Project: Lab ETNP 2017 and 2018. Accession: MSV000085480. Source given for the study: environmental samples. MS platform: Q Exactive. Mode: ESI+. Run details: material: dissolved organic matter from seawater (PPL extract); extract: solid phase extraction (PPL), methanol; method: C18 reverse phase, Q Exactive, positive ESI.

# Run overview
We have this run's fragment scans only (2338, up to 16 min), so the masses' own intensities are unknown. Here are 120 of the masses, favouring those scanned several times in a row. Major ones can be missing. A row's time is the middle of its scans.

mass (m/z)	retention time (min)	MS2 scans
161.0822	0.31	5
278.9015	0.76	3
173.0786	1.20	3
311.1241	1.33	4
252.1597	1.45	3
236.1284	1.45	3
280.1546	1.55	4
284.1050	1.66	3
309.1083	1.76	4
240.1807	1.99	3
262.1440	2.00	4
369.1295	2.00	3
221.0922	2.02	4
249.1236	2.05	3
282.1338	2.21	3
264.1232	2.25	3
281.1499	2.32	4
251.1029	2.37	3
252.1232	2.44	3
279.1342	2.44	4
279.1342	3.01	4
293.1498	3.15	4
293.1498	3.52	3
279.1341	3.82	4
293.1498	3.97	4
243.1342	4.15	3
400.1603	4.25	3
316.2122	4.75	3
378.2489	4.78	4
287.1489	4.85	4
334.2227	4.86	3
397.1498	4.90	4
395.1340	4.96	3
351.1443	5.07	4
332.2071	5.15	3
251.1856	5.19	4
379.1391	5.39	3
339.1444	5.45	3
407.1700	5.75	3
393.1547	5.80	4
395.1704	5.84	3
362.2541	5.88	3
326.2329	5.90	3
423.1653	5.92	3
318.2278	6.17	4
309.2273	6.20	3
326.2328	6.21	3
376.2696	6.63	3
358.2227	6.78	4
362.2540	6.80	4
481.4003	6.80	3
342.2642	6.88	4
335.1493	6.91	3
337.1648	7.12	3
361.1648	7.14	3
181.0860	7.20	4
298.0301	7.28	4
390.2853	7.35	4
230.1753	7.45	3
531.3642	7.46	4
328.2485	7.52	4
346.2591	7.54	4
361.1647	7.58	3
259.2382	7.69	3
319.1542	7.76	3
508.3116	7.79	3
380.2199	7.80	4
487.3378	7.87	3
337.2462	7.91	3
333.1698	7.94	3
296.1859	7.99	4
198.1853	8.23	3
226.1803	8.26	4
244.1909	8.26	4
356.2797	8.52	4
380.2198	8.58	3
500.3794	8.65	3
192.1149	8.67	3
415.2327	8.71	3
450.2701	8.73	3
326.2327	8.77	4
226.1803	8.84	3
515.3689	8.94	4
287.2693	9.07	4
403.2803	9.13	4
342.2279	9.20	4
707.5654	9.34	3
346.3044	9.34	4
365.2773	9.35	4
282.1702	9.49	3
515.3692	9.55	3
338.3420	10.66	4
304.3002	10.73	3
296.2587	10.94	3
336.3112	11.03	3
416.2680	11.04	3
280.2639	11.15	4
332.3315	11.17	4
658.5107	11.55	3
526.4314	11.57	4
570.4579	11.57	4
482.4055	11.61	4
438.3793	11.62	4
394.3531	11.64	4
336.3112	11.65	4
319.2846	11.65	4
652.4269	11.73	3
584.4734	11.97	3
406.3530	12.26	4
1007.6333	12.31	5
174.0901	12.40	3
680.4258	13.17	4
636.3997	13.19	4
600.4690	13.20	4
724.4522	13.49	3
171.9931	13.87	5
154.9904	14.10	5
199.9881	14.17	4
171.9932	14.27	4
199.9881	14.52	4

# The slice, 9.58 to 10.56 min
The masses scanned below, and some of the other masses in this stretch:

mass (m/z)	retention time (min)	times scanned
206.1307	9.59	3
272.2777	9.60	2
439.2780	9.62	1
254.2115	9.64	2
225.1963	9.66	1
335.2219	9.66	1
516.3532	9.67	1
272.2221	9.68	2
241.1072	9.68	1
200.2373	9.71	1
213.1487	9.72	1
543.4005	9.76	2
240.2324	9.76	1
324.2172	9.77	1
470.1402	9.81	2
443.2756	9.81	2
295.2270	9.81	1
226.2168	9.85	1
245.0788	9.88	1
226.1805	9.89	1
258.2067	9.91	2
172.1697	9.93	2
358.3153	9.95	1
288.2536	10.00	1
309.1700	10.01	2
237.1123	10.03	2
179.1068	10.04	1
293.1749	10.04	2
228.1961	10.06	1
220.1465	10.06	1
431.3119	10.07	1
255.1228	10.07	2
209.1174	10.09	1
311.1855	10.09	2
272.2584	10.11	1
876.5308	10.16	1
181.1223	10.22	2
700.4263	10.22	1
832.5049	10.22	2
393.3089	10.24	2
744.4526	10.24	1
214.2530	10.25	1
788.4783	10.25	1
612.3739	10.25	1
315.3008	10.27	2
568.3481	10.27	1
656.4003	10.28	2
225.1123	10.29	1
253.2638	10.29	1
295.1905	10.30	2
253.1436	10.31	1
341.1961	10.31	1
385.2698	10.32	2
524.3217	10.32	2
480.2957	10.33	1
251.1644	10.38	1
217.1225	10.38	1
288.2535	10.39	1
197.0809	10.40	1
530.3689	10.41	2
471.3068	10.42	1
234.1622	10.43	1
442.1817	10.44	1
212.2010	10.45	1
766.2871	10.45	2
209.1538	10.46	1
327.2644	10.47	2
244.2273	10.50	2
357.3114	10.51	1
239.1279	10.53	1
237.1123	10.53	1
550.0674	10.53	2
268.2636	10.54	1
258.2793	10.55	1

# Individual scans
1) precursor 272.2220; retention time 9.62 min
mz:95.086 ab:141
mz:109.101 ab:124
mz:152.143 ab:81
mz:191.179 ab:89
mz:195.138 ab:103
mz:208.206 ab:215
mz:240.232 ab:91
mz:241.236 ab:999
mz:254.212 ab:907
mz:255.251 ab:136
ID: Likely formula C15H29NO3 ([M+H]+, ion C15H30NO3+). Confidence 0.85.
Peaks:
- 254.212 C15H28NO2+ (H2O lost)
- 208.206 C14H26N+ (CH2O2 + H2O lost)
- 195.138 C12H19O2+
- 191.179 C14H23+
- 152.143 C10H18N+
- 109.101 C8H13+
- 95.086 C7H11+

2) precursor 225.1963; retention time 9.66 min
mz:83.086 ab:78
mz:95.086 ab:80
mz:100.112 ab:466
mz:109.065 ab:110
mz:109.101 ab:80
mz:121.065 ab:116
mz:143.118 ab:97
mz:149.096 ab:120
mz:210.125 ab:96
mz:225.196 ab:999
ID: Likely Dicyclohexylurea, O=C(NC1CCCCC1)NC1CCCCC1 or a close isomer (C13H24N2O, [M+H]+). Confidence 0.77.
Candidates for C13H24N2O [M+H]+, with the chance of each:
- Dicyclohexylurea, O=C(NC1CCCCC1)NC1CCCCC1: 49%
- other: 51%
Peaks:
- 225.196 C13H25N2O+ (precursor)
- 143.118 C7H15N2O+ (C6H10 lost)
- 121.065 C8H9O+
- 109.101 C8H13+
- 109.065 C7H9O+
- 100.112 C6H14N+
- 95.086 C7H11+
- 83.086 C6H11+

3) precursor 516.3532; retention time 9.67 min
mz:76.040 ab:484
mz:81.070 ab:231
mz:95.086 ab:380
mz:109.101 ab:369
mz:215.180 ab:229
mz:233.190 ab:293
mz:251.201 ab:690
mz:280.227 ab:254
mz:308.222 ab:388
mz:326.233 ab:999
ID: Likely formula C27H49NO8 ([M+H]+, ion C27H50NO8+). Confidence 0.95. Class: Carboxylic acids and derivatives.
Peaks:
- 326.233 C18H32NO4+
- 308.222 C18H30NO3+
- 280.227 C17H30NO2+
- 251.201 C16H27O2+
- 233.190 C16H25O+
- 215.180 C16H23+
- 109.101 C8H13+
- 95.086 C7H11+
- 81.070 C6H9+
- 76.040 C2H6NO2+

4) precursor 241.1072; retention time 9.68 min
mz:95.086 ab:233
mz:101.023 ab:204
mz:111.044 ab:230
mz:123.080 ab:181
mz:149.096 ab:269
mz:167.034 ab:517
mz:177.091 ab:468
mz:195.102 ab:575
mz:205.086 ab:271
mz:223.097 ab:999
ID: Likely formula C12H16O5 ([M+H]+, ion C12H17O5+). Confidence 0.89.
Peaks:
- 223.097 C12H15O4+ (H2O lost)
- 205.086 C12H13O3+ (2 H2O lost)
- 195.102 C11H15O3+ (CH2O2 lost)
- 177.091 C11H13O2+ (CH2O2 + H2O lost)
- 167.034 C8H7O4+ (C4H10O lost)
- 149.096 C10H13O+ (C2H4O4 lost)
- 123.080 C8H11O+
- 111.044 C6H7O2+
- 101.023 C4H5O3+
- 95.086 C7H11+

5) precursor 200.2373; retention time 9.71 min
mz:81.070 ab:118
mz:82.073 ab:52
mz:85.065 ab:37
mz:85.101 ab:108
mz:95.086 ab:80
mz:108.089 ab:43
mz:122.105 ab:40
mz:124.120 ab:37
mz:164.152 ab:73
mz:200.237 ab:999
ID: Tentative composition C13H30N+.

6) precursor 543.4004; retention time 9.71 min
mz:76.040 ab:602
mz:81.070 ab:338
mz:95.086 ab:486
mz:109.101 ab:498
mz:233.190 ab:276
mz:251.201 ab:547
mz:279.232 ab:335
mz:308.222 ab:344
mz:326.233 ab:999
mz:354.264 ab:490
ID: Tentative formulas, best first: C29H55N2O7+, score 0.64. Assuming C29H55N2O7+: assigned product ions: 354.264 C20H36NO4+, 326.233 C18H32NO4+, 308.222 C18H30NO3+, 279.232 C18H31O2+, 251.201 C16H27O2+, 233.190 C16H25O+, 109.101 C8H13+, 95.086 C7H11+, 81.070 C6H9+, 76.040 C2H6NO2+.

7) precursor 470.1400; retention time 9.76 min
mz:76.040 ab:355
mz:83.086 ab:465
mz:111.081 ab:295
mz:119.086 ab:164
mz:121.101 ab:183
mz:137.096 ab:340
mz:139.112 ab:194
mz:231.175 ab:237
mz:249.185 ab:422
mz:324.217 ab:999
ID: Fragments with one fitting formula: 139.112 C9H15O+, 137.096 C9H13O+, 121.101 C9H13+, 119.086 C9H11+, 111.081 C7H11O+, 83.086 C6H11+, 76.040 C2H6NO2+.

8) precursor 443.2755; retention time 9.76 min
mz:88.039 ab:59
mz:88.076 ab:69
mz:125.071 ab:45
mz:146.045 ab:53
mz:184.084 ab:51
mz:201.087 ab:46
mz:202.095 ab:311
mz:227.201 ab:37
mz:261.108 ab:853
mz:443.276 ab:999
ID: Tentative composition C22H39N2O7+. Another ion of the same compound would help confirm this. Confidence 0.80.
Peaks:
- 443.276 C22H39N2O7+ (precursor)
- 261.108 C10H17N2O6+
- 227.201 C14H27O2+
- 201.087 C8H13N2O4+
- 146.045 C5H8NO4+
- 125.071 C6H9N2O+
- 88.076 C4H10NO+
- 88.039 C3H6NO2+

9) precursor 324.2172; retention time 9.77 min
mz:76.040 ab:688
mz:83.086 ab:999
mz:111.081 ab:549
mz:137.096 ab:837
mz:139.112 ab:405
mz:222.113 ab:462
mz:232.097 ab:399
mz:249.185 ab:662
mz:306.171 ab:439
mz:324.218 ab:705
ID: Ion formula C18H30NO4+; adduct and structure open. Confidence 0.98.
Peaks:
- 324.218 C18H30NO4+ (precursor)
- 249.185 C16H25O2+ (C2H5NO2 lost)
- 222.113 C12H16NO3+
- 139.112 C9H15O+
- 137.096 C9H13O+
- 111.081 C7H11O+
- 83.086 C6H11+
- 76.040 C2H6NO2+

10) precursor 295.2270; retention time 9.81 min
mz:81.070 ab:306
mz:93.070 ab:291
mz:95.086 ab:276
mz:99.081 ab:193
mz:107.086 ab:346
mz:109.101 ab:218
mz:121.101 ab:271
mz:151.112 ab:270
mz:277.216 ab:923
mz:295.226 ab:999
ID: Tentatively the lipid FA 18:3;O (C18H30O3, [M+H]+). Confidence 0.53.
Peaks:
- 295.226 C18H31O3+ (precursor)
- 277.216 C18H29O2+ (H2O lost)
- 151.112 C10H15O+
- 121.101 C9H13+
- 109.101 C8H13+
- 107.086 C8H11+
- 99.081 C6H11O+
- 95.086 C7H11+
- 93.070 C7H9+
- 81.070 C6H9+

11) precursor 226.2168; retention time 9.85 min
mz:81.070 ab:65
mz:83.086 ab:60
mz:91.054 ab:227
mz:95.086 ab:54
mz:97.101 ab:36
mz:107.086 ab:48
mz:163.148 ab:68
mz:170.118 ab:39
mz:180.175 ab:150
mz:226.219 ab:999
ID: Mass differences fit C2H6O to 180.175. Tentative formulas, best first: C14H28NO+, score 0.74. Assuming C14H28NO+: fragment formulas: 180.175 C12H22N+, 163.148 C12H19+, 107.086 C8H11+, 97.101 C7H13+, 95.086 C7H11+, 91.054 C7H7+, 83.086 C6H11+, 81.070 C6H9+.

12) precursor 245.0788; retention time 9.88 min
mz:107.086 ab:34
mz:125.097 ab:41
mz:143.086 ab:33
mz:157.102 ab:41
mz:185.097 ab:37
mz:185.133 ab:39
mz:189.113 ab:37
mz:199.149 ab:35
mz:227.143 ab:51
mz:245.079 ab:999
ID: Tentative composition C12H14NaO4+. Confidence 0.85.
Peaks:
- 245.079 C12H14NaO4+ (precursor)
- 143.086 C11H11+
- 125.097 C8H13O+
- 107.086 C8H11+

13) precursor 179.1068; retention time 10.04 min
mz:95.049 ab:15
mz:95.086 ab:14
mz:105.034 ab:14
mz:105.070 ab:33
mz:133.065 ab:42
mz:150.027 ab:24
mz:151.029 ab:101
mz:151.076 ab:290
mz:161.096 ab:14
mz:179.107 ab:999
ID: Likely formula C11H14O2 ([M+H]+, ion C11H15O2+). Confidence 0.82.
Peaks:
- 179.107 C11H15O2+ (precursor)
- 161.096 C11H13O+ (H2O lost)
- 151.076 C9H11O2+ (C2H4 lost)
- 133.065 C9H9O+ (C2H6O lost)
- 105.070 C8H9+ (C3H6O2 lost)
- 105.034 C7H5O+ (C4H10O lost)
- 95.086 C7H11+ (C4H4O2 lost)
- 95.049 C6H7O+ (C5H8O lost)

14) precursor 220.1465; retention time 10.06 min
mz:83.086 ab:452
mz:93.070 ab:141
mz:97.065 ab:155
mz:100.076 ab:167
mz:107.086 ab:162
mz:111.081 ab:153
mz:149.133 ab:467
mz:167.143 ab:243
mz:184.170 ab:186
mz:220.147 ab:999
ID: Tentative composition C11H23ClNO+. Confidence 0.78.
Peaks:
- 220.147 C11H23ClNO+ (precursor)
- 184.170 C11H22NO+ (HCl lost)
- 111.081 C7H11O+
- 107.086 C8H11+
- 100.076 C5H10NO+
- 97.065 C6H9O+
- 93.070 C7H9+
- 83.086 C6H11+

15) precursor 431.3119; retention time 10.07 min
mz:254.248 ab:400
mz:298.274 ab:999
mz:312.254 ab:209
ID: [M+H]+ of C22H42N2O6; a weak lead is CCCCCCCCCCCCCC(=O)N(CCO)CCN(CC(=O)O)CC(=O)O or something close to it. Confidence 0.52.
Candidates for C22H42N2O6 [M+H]+, with the chance of each:
- CCCCCCCCCCCCCC(=O)N(CCO)CCN(CC(=O)O)CC(=O)O: 39%
- other: 61%
Peaks:
- 312.254 C18H34NO3+
- 298.274 C18H36NO2+
- 254.248 C16H32NO+

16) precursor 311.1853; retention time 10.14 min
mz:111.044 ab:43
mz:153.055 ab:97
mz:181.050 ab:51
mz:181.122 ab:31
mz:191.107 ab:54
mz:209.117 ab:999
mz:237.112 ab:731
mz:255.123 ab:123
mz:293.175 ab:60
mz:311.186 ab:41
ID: Likely formula C17H26O5 ([M+H]+, ion C17H27O5+). Confidence 0.83.
Peaks:
- 311.186 C17H27O5+ (precursor)
- 293.175 C17H25O4+ (H2O lost)
- 255.123 C13H19O5+ (C4H8 lost)
- 237.112 C13H17O4+ (C4H10O lost)
- 209.117 C12H17O3+
- 191.107 C12H15O2+
- 181.050 C9H9O4+
- 153.055 C8H9O3+
- 111.044 C6H7O2+

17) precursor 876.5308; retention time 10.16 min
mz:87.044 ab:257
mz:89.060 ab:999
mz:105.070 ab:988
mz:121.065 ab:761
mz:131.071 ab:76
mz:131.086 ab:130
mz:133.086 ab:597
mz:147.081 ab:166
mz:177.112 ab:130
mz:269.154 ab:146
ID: Likely formula C44H74O16 ([M+NH4]+, ion C44H78NO16+). Confidence 0.75.
Peaks:
- 269.154 C18H21O2+
- 177.112 C8H17O4+
- 147.081 C10H11O+
- 133.086 C6H13O3+
- 131.086 C10H11+
- 131.071 C6H11O3+
- 121.065 C8H9O+
- 105.070 C8H9+
- 89.060 C4H9O2+
- 87.044 C4H7O2+

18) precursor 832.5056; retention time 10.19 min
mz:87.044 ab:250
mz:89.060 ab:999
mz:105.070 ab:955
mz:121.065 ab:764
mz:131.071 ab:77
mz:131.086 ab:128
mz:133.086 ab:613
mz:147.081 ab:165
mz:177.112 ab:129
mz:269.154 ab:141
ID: Likely formula C42H70O15 ([M+NH4]+, ion C42H74NO15+). Confidence 0.83.
Peaks:
- 269.154 C18H21O2+
- 177.112 C8H17O4+
- 147.081 C10H11O+
- 133.086 C6H13O3+
- 131.086 C10H11+
- 131.071 C6H11O3+
- 121.065 C8H9O+
- 105.070 C8H9+
- 89.060 C4H9O2+
- 87.044 C4H7O2+

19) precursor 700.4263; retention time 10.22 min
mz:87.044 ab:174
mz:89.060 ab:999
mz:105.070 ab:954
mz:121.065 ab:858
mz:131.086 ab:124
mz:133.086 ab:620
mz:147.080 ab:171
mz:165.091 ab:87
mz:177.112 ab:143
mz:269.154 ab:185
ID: Likely formula C36H58O12 ([M+NH4]+, ion C36H62NO12+). Confidence 0.96.
Peaks:
- 269.154 C18H21O2+
- 177.112 C8H17O4+
- 165.091 C10H13O2+
- 147.080 C10H11O+
- 133.086 C6H13O3+
- 131.086 C10H11+
- 121.065 C8H9O+
- 105.070 C8H9+
- 89.060 C4H9O2+
- 87.044 C4H7O2+

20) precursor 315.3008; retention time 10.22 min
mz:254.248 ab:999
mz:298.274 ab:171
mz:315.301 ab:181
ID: Likely formula C18H38N2O2 ([M+H]+, ion C18H39N2O2+). Confidence 0.99.
Candidates for C18H38N2O2 [M+H]+, with the chance of each:
- N-[2-(2-hydroxyethylamino)ethyl]tetradecanamide, CCCCCCCCCCCCCC(=O)NCCNCCO: 18%
- other: 82%
Peaks:
- 315.301 C18H39N2O2+ (precursor)
- 298.274 C18H36NO2+ (NH3 lost)
- 254.248 C16H32NO+ (C2H7NO lost)

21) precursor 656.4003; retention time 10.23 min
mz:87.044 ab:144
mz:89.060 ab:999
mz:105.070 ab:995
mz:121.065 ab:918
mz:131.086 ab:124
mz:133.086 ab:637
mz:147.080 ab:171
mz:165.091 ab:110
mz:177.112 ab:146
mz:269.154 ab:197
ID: Likely formula C34H54O11 ([M+NH4]+, ion C34H58NO11+). Confidence 0.97.
Candidates for C34H54O11 [M+NH4]+, with the chance of each:
- CC(c1ccccc1)c1ccc(OCCOCCOCCOCCOCCOCCOCCOCCOCCOCCO)cc1 (in silico): 8%
- CC(c1ccccc1)c1ccccc1OCCOCCOCCOCCOCCOCCOCCOCCOCCOCCO (in silico): 3%
- other: 89%
Peaks:
- 269.154 C18H21O2+
- 177.112 C8H17O4+
- 165.091 C10H13O2+
- 147.080 C10H11O+
- 133.086 C6H13O3+
- 131.086 C10H11+
- 121.065 C8H9O+
- 105.070 C8H9+
- 89.060 C4H9O2+
- 87.044 C4H7O2+

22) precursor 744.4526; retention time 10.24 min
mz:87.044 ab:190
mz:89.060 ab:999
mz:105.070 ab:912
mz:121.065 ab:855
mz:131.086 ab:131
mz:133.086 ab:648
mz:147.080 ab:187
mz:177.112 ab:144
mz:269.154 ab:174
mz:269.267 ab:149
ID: Likely formula C38H62O13 ([M+NH4]+, ion C38H66NO13+). Confidence 0.88.
Peaks:
- 269.154 C18H21O2+
- 177.112 C8H17O4+
- 147.080 C10H11O+
- 133.086 C6H13O3+
- 131.086 C10H11+
- 121.065 C8H9O+
- 105.070 C8H9+
- 89.060 C4H9O2+
- 87.044 C4H7O2+

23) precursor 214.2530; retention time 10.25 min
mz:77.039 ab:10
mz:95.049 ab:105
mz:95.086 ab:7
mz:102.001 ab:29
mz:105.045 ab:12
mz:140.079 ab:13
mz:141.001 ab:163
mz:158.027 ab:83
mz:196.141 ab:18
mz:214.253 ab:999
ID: Tentative composition C14H32N+.

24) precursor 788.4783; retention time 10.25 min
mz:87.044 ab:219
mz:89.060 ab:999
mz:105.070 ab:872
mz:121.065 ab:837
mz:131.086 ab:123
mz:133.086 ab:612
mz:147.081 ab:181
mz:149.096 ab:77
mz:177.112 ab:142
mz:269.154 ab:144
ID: Likely formula C40H66O14 ([M+NH4]+, ion C40H70NO14+). Confidence 0.80.
Peaks:
- 269.154 C18H21O2+
- 177.112 C8H17O4+
- 149.096 C10H13O+
- 147.081 C10H11O+
- 133.086 C6H13O3+
- 131.086 C10H11+
- 121.065 C8H9O+
- 105.070 C8H9+
- 89.060 C4H9O2+
- 87.044 C4H7O2+

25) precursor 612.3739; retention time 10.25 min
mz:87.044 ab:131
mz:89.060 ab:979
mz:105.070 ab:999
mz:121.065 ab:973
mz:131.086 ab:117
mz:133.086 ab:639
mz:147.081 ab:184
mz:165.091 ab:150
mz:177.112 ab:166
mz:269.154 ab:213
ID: Likely formula C32H50O10 ([M+NH4]+, ion C32H54NO10+). Confidence 0.90.
Candidates for C32H50O10 [M+NH4]+, with the chance of each:
- CC(c1ccccc1)c1ccc(OCCOCCOCCOCCOCCOCCOCCOCCOCCO)cc1 (in silico): 9%
- OCCOCCOCCOCCOCCOCCOCCOCCOCCOc1ccccc1CCc1ccccc1 (in silico): 3%
- other: 88%
Peaks:
- 269.154 C18H21O2+
- 177.112 C8H17O4+
- 165.091 C10H13O2+
- 147.081 C10H11O+
- 133.086 C6H13O3+
- 131.086 C10H11+
- 121.065 C8H9O+
- 105.070 C8H9+
- 89.060 C4H9O2+
- 87.044 C4H7O2+

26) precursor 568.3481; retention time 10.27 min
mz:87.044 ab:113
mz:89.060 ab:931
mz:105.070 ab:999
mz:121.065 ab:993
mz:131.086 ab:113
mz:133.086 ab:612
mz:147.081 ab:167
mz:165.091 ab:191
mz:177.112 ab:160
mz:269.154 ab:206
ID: Likely formula C30H46O9 ([M+NH4]+, ion C30H50NO9+). Confidence 0.89.
Candidates for C30H46O9 [M+NH4]+, with the chance of each:
- CC(c1ccccc1)c1ccc(OCCOCCOCCOCCOCCOCCOCCOCCO)cc1 (in silico): 10%
- other: 90%
Peaks:
- 269.154 C18H21O2+
- 177.112 C8H17O4+
- 165.091 C10H13O2+
- 147.081 C10H11O+
- 133.086 C6H13O3+
- 131.086 C10H11+
- 121.065 C8H9O+
- 105.070 C8H9+
- 89.060 C4H9O2+
- 87.044 C4H7O2+

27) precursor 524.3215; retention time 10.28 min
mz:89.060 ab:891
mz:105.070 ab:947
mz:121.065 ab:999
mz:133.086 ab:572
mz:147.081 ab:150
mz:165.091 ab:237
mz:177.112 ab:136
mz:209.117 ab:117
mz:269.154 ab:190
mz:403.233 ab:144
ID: Tentative composition C28H46NO8+. Confidence 0.57.
Peaks:
- 403.233 C20H35O8+
- 269.154 C18H21O2+
- 209.117 C12H17O3+
- 165.091 C10H13O2+
- 147.081 C10H11O+
- 121.065 C8H9O+
- 105.070 C8H9+

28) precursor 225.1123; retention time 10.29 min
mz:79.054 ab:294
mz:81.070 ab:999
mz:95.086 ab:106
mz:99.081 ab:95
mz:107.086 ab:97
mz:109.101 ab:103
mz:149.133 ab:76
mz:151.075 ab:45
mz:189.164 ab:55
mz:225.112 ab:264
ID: Likely formula C12H16O4 ([M+H]+, ion C12H17O4+). Confidence 0.84.
Peaks:
- 225.112 C12H17O4+ (precursor)
- 151.075 C9H11O2+ (C3H6O2 lost)
- 109.101 C8H13+
- 107.086 C8H11+
- 99.081 C6H11O+
- 95.086 C7H11+
- 81.070 C6H9+
- 79.054 C6H7+

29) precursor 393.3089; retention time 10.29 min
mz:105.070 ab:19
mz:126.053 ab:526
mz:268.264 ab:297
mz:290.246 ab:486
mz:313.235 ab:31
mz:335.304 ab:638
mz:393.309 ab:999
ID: Likely Myristamidopropyl betaine, CCCCCCCCCCCCCC(=O)NCCC[N+](C)(C)CC(=O)[O-] or a close isomer (C21H42N2O3, [M+Na]+). Confidence 0.74. Class: Carboxylic acids and derivatives.
Peaks:
- 393.309 C21H42N2NaO3+ (precursor)
- 335.304 C19H40N2NaO+ (C2H2O2 lost)
- 290.246 C17H33NNaO+
- 268.264 C17H34NO+
- 126.053 C4H9NNaO2+

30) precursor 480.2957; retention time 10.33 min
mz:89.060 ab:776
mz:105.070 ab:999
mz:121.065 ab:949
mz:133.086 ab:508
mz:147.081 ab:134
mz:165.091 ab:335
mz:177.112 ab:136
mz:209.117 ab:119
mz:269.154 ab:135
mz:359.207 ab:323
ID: Ion formula C26H42NO7+; adduct and structure open. Confidence 0.93.
Peaks:
- 359.207 C18H31O7+
- 209.117 C12H17O3+
- 165.091 C10H13O2+
- 147.081 C10H11O+
- 121.065 C8H9O+
- 105.070 C8H9+

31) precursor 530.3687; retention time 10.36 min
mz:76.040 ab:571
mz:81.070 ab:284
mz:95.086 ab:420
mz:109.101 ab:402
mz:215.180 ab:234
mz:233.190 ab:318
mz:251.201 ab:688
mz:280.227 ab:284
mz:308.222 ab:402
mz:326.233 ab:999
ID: Likely formula C28H51NO8 ([M+H]+, ion C28H52NO8+). Confidence 0.97. Class: Carboxylic acids and derivatives.
Peaks:
- 326.233 C18H32NO4+
- 308.222 C18H30NO3+
- 280.227 C17H30NO2+
- 251.201 C16H27O2+
- 233.190 C16H25O+
- 215.180 C16H23+
- 109.101 C8H13+
- 95.086 C7H11+
- 81.070 C6H9+
- 76.040 C2H6NO2+

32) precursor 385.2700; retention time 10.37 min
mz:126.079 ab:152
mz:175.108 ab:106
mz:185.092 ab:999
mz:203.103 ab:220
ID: Tentative composition C20H37N2O5+. Another ion of the same compound would help confirm this. Confidence 0.69.
Peaks:
- 203.103 C8H15N2O4+
- 185.092 C8H13N2O3+
- 175.108 C7H15N2O3+

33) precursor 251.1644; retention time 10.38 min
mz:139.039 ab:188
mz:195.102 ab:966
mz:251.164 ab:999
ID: Tentatively 3,5-Di-Tert-Butyl-4-Hydroxybenzoic Acid, CC(C)(C)c1cc(C(=O)O)cc(C(C)(C)C)c1O (C15H22O3, [M+H]+). Confidence 0.57.
Candidates for C15H22O3 [M+H]+, with the chance of each:
- 3,5-Di-Tert-Butyl-4-Hydroxybenzoic Acid, CC(C)(C)c1cc(C(=O)O)cc(C(C)(C)C)c1O: 57%
- other: 43%
Peaks:
- 251.164 C15H23O3+ (precursor)
- 195.102 C11H15O3+ (C4H8 lost)
- 139.039 C7H7O3+

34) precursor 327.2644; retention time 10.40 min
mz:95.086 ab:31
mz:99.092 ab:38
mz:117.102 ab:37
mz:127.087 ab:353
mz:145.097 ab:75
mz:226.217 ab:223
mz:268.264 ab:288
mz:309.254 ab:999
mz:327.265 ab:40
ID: Likely formula C18H34N2O3 ([M+H]+, ion C18H35N2O3+). Confidence 0.77.
Peaks:
- 327.265 C18H35N2O3+ (precursor)
- 309.254 C18H33N2O2+ (H2O lost)
- 268.264 C17H34NO+ (CHNO2 lost)
- 226.217 C14H28NO+
- 145.097 C6H13N2O2+
- 127.087 C6H11N2O+

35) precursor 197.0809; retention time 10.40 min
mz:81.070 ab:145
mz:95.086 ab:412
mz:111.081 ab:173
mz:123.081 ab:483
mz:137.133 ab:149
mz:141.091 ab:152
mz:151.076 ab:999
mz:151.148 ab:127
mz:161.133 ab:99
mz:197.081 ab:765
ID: Likely formula C10H12O4 ([M+H]+, ion C10H13O4+). Confidence 0.78.
Peaks:
- 197.081 C10H13O4+ (precursor)
- 151.076 C9H11O2+ (CH2O2 lost)
- 141.091 C8H13O2+ (C2O2 lost)
- 123.081 C8H11O+ (C2H2O3 lost)
- 111.081 C7H11O+ (C3H2O3 lost)
- 95.086 C7H11+
- 81.070 C6H9+

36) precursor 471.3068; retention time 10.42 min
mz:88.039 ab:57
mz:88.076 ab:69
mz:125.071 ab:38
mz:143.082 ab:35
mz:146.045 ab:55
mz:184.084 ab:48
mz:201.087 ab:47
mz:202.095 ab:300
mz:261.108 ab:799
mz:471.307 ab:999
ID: Tentative composition C24H43N2O7+. Another ion of the same compound would help confirm this. Confidence 0.65.
Peaks:
- 471.307 C24H43N2O7+ (precursor)
- 261.108 C10H17N2O6+
- 201.087 C8H13N2O4+
- 146.045 C5H8NO4+
- 143.082 C6H11N2O2+
- 125.071 C6H9N2O+
- 88.076 C4H10NO+
- 88.039 C3H6NO2+

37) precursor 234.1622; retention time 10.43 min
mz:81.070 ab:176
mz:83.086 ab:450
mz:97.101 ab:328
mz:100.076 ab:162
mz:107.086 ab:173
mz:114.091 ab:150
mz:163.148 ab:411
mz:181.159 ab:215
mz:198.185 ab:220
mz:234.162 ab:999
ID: [M+H]+ of C12H24ClNO; a weak lead is 12-chlorododecanamide, NC(=O)CCCCCCCCCCCCl or something close to it. Confidence 0.68.
Peaks:
- 234.162 C12H25ClNO+ (precursor)
- 198.185 C12H24NO+ (HCl lost)
- 114.091 C6H12NO+
- 107.086 C8H11+
- 100.076 C5H10NO+
- 97.101 C7H13+
- 83.086 C6H11+
- 81.070 C6H9+

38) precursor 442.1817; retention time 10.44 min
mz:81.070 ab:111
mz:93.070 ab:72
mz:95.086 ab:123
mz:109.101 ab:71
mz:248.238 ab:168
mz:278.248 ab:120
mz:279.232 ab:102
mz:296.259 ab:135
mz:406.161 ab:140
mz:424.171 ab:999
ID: Mass differences fit H2O to 424.171, 2 H2O to 406.161. Fragments with one fitting formula: 109.101 C8H13+, 95.086 C7H11+, 93.070 C7H9+, 81.070 C6H9+. Tentative formulas, best first: C15H34NNaO10P+, score 0.35; C21H33NO5PS+, score 0.10.

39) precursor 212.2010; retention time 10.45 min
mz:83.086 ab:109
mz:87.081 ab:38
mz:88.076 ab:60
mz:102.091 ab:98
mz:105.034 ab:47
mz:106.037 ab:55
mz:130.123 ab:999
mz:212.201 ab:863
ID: Likely formula C13H25NO ([M+H]+, ion C13H26NO+). Confidence 0.96.
Candidates for C13H25NO [M+H]+, with the chance of each:
- N-cyclohexylheptanamide, CCCCCCC(=O)NC1CCCCC1: 33%
- other: 67%
Peaks:
- 212.201 C13H26NO+ (precursor)
- 130.123 C7H16NO+ (C6H10 lost)
- 102.091 C5H12NO+
- 88.076 C4H10NO+
- 83.086 C6H11+

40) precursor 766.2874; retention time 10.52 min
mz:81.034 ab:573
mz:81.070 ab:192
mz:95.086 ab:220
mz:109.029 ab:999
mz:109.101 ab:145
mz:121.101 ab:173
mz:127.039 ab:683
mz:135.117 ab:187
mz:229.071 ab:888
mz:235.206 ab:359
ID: Fragments with one fitting formula: 135.117 C10H15+, 127.039 C6H7O3+, 121.101 C9H13+, 109.101 C8H13+, 109.029 C6H5O2+, 95.086 C7H11+, 81.070 C6H9+, 81.034 C5H5O+.

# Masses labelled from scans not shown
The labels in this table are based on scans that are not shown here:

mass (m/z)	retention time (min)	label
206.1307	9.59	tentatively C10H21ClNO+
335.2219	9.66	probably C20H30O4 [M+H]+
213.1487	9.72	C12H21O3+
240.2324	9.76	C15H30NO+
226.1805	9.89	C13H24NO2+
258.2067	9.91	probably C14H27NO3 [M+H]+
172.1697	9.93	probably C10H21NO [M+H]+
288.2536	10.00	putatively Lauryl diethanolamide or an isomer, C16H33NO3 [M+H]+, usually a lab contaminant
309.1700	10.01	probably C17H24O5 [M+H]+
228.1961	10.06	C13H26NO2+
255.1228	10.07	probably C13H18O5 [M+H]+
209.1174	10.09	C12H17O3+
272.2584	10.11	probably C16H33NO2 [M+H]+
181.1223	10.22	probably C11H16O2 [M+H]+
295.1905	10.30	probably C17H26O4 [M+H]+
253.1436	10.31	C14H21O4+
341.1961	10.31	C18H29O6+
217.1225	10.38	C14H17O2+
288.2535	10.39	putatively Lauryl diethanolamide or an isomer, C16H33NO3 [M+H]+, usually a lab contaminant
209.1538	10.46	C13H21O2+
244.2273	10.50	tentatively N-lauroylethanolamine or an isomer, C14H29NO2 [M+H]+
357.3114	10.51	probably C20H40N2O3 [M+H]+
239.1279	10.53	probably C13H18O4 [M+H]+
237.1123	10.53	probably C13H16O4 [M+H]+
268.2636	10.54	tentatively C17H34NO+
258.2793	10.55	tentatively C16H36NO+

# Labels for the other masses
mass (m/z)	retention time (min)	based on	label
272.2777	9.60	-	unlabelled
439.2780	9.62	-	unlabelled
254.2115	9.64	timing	probably [M+H-H2O]+ of the molecule that gives 272.2221 (C15H29NO3)
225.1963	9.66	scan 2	likely Dicyclohexylurea or an isomer, C13H24N2O [M+H]+, usually a lab contaminant
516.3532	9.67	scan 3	probably C27H49NO8 [M+H]+
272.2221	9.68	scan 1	probably C15H29NO3 [M+H]+
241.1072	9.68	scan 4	probably C12H16O5 [M+H]+
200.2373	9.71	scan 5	tentatively C13H30N+
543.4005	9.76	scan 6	unlabelled
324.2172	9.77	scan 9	C18H30NO4+
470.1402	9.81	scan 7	unlabelled
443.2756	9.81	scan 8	tentatively C22H39N2O7+
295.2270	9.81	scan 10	tentatively FA 18:3;O, C18H30O3 [M+H]+
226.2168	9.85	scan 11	unlabelled
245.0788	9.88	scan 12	tentatively C12H14NaO4+
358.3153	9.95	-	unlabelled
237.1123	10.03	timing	probably [M+H-H2O]+ of the molecule that gives 255.1228 (C13H18O5)
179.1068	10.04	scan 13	probably C11H14O2 [M+H]+
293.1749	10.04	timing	probably [M+H-H2O]+ of the molecule that gives 311.1855 (C17H26O5)
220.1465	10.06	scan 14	tentatively C11H23ClNO+
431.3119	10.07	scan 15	tentatively CCCCCCCCCCCCCC(=O)N(CCO)CCN(CC(=O)O)CC(=O)O or an isomer, C22H42N2O6 [M+H]+, usually a lab contaminant
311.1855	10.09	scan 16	probably C17H26O5 [M+H]+
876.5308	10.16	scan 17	probably C44H74O16 [M+NH4]+, in a PEG-type series, so probably a contaminant
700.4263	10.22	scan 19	probably C36H58O12 [M+NH4]+, in a PEG-type series, so probably a contaminant
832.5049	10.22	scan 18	probably C42H70O15 [M+NH4]+, in a PEG-type series, so probably a contaminant
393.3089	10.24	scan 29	likely Myristamidopropyl betaine or an isomer, C21H42N2O3 [M+Na]+, usually a lab contaminant
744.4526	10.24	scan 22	probably C38H62O13 [M+NH4]+, in a PEG-type series, so probably a contaminant
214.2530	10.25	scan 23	tentatively C14H32N+
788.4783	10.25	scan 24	probably C40H66O14 [M+NH4]+, in a PEG-type series, so probably a contaminant
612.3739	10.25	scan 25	probably C32H50O10 [M+NH4]+, in a PEG-type series, so probably a contaminant
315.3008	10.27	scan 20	probably C18H38N2O2 [M+H]+
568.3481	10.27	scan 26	probably C30H46O9 [M+NH4]+, in a PEG-type series, so probably a contaminant
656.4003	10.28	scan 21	probably C34H54O11 [M+NH4]+, in a PEG-type series, so probably a contaminant
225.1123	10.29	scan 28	probably C12H16O4 [M+H]+
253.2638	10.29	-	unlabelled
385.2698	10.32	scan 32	tentatively C20H37N2O5+
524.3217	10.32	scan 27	tentatively C28H46NO8+, in a PEG-type series, so probably a contaminant
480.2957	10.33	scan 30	C26H42NO7+, in a PEG-type series, so probably a contaminant
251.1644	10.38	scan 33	tentatively 3,5-Di-Tert-Butyl-4-Hydroxybenzoic Acid, C15H22O3 [M+H]+, usually a lab contaminant
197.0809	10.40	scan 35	probably C10H12O4 [M+H]+
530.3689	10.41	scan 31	probably C28H51NO8 [M+H]+
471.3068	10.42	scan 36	tentatively C24H43N2O7+
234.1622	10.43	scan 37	tentatively 12-chlorododecanamide or an isomer, C12H24ClNO [M+H]+
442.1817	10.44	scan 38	unlabelled
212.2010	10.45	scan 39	probably C13H25NO [M+H]+
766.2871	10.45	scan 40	unlabelled
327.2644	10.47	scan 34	probably C18H34N2O3 [M+H]+
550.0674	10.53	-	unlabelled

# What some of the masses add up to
- At 9.68 min, 2 masses probably come from one molecule, C15H29NO3: 272.2221 [M+H]+ and 254.2115 [M+H-H2O]+.
- At 10.07 min, 2 masses probably come from one molecule, C13H18O5: 255.1228 [M+H]+ and 237.1123 [M+H-H2O]+.
- At 10.09 min, 2 masses probably come from one molecule, C17H26O5: 311.1855 [M+H]+ and 293.1749 [M+H-H2O]+.